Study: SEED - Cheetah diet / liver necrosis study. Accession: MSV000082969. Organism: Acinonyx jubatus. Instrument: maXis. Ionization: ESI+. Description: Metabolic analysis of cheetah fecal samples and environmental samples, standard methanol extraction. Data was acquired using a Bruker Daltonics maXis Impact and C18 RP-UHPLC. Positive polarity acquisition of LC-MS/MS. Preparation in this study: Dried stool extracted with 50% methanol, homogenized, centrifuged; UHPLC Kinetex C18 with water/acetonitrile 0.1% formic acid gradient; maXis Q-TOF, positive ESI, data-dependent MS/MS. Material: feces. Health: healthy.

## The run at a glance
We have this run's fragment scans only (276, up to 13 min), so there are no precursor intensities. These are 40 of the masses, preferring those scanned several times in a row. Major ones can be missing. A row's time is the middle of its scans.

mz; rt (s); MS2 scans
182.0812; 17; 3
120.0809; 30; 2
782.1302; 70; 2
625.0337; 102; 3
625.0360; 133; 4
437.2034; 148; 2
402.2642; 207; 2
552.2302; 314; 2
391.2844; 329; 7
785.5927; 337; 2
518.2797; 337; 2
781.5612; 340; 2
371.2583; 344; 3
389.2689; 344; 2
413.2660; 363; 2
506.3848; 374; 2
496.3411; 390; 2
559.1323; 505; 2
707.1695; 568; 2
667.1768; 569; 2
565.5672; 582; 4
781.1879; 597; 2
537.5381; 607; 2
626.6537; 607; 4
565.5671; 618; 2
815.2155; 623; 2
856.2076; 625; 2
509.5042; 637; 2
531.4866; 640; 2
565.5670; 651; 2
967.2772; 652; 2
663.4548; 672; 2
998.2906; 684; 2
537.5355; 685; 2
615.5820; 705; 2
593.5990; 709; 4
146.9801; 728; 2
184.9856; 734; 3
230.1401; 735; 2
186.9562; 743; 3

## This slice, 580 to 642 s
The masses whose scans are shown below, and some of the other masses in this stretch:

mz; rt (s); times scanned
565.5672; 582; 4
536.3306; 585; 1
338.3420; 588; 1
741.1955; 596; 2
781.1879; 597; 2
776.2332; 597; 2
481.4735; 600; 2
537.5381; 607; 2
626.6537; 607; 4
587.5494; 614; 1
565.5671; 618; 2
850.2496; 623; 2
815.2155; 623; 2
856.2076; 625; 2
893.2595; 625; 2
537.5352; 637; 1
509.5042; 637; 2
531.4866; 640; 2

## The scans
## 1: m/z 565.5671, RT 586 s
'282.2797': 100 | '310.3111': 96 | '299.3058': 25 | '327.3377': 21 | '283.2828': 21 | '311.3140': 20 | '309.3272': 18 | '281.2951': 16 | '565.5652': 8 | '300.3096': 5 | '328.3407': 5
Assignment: [M+H]+ of C36H72N2O2; probably N-[2-(hexadecanoylamino)ethyl]octadecanamide, CCCCCCCCCCCCCCCCCC(=O)NCCNC(=O)CCCCCCCCCCCCCCC or a near isomer. (p = 0.73).
Assigned peaks: 565.5652 C36H73N2O2+ precursor | 327.3377 C20H43N2O+ | 310.3111 C20H40NO+ | 309.3272 C20H41N2+ | 299.3058 C18H39N2O+ | 282.2797 C18H36NO+ | 281.2951 C18H37N2+

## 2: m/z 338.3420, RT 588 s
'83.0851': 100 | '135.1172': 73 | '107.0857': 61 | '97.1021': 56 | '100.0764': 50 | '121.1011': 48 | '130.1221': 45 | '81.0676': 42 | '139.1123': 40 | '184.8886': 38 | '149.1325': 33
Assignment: Tentatively the lipid FA 20:1 amide of dimethylamine (C22H43NO, [M+H]+). (p = 0.62).
Assigned peaks: 149.1325 C11H17+ | 139.1123 C9H15O+ (loss of C13H29N) | 135.1172 C10H15+ | 130.1221 C7H16NO+ | 121.1011 C9H13+ | 107.0857 C8H11+ | 100.0764 C5H10NO+ | 97.1021 C7H13+ | 83.0851 C6H11+

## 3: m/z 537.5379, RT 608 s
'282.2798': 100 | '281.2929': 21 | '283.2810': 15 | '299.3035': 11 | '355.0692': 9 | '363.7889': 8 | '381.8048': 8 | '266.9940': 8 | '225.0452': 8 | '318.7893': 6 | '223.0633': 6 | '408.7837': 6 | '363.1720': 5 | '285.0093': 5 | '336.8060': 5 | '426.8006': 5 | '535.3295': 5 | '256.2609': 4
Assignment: Tentatively N-[2-(hexadecanoylamino)ethyl]hexadecanamide, CCCCCCCCCCCCCCCC(=O)NCCNC(=O)CCCCCCCCCCCCCCC or a related isomer (C34H68N2O2, [M+H]+). (p = 0.62). Class: Fatty Acyls.
Assigned peaks: 282.2798 C18H36NO+

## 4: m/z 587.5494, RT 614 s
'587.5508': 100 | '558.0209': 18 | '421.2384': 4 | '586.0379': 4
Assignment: Reads as inorganic or metal-containing ion. A better scan would help confirm this. (p = 0.78)

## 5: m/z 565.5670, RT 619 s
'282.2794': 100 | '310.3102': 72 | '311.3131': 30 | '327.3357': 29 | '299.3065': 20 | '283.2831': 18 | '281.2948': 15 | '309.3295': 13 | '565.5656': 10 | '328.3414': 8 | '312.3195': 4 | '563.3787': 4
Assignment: [M+H]+ of C36H72N2O2; probably N-[2-(hexadecanoylamino)ethyl]octadecanamide, CCCCCCCCCCCCCCCCCC(=O)NCCNC(=O)CCCCCCCCCCCCCCC or a near isomer. (p = 0.73). Class: Fatty Acyls.
Assigned peaks: 565.5656 C36H73N2O2+ precursor | 310.3102 C20H40NO+ | 299.3065 C18H39N2O+ | 282.2794 C18H36NO+ | 281.2948 C18H37N2+

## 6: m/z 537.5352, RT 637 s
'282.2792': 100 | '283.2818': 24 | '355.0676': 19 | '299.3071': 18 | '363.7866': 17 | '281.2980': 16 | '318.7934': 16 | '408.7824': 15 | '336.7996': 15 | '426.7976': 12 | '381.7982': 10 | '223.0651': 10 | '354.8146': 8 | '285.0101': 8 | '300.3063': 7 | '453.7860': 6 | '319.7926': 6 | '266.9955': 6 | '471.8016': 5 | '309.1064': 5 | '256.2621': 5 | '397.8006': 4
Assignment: [M+H]+ of C34H68N2O2; probably N-[2-(hexadecanoylamino)ethyl]hexadecanamide, CCCCCCCCCCCCCCCC(=O)NCCNC(=O)CCCCCCCCCCCCCCC or a near isomer. Much of the strong signal is not assigned to this ion.

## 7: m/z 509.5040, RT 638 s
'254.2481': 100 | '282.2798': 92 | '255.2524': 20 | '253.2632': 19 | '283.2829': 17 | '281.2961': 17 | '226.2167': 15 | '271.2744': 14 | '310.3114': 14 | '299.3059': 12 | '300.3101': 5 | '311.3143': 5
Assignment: Tentatively N-[2-(tetradecanoylamino)ethyl]hexadecanamide, CCCCCCCCCCCCCCCC(=O)NCCNC(=O)CCCCCCCCCCCCC or a related isomer (C32H64N2O2, [M+H]+). (p = 0.50). Class: Fatty Acyls.
Assigned peaks: 310.3114 C20H40NO+ (loss of C12H25NO) | 299.3059 C18H39N2O+ | 282.2798 C18H36NO+ | 281.2961 C18H37N2+ | 271.2744 C16H35N2O+ | 254.2481 C16H32NO+ | 253.2632 C16H33N2+ | 226.2167 C14H28NO+

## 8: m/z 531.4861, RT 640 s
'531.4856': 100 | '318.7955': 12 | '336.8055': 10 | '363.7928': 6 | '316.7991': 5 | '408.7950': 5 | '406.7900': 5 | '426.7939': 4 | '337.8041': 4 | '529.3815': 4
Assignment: Appears at about the same time as scan 7, and the two masses fit one molecule, C32H64N2O2, as [M+H]+ there and [M+Na]+ here. So this ion is probably C32H64N2NaO2+.

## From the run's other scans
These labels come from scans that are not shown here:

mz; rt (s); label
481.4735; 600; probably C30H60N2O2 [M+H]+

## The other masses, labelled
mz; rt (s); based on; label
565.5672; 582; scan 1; likely N-[2-(hexadecanoylamino)ethyl]octadecanamide or an isomer, C36H72N2O2 [M+H]+, usually a lab contaminant
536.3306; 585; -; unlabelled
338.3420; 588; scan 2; tentatively FA 20:1 amide of dimethylamine, C22H43NO [M+H]+, usually a lab contaminant
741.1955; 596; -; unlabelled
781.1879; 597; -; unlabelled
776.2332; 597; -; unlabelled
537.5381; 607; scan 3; tentatively N-[2-(hexadecanoylamino)ethyl]hexadecanamide or an isomer, C34H68N2O2 [M+H]+, usually a lab contaminant
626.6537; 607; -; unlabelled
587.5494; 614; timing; probably [M+Na]+ of the molecule that gives 565.5671 (likely N-[2-(hexadecanoylamino)ethyl]octadecanamide or an isomer), usually a lab contaminant
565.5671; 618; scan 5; likely N-[2-(hexadecanoylamino)ethyl]octadecanamide or an isomer, C36H72N2O2 [M+H]+, usually a lab contaminant
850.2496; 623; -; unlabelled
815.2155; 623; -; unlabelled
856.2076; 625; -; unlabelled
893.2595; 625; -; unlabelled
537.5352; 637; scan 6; likely N-[2-(hexadecanoylamino)ethyl]hexadecanamide or an isomer, C34H68N2O2 [M+H]+ (the spectrum may be mixed), usually a lab contaminant
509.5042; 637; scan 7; tentatively N-[2-(tetradecanoylamino)ethyl]hexadecanamide or an isomer, C32H64N2O2 [M+H]+, usually a lab contaminant
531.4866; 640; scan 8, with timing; probably [M+Na]+ of the molecule that gives 509.5042 (C32H64N2O2), usually a lab contaminant

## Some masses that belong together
- At 618 s, 2 masses probably come from one molecule, likely N-[2-(hexadecanoylamino)ethyl]octadecanamide or an isomer (C36H72N2O2), usually a lab contaminant: 565.5671 [M+H]+ and 587.5494 [M+Na]+.
- At 637 s, 2 masses probably come from one molecule, tentatively N-[2-(tetradecanoylamino)ethyl]hexadecanamide or an isomer (C32H64N2O2), usually a lab contaminant: 509.5042 [M+H]+ and 531.4866 [M+Na]+.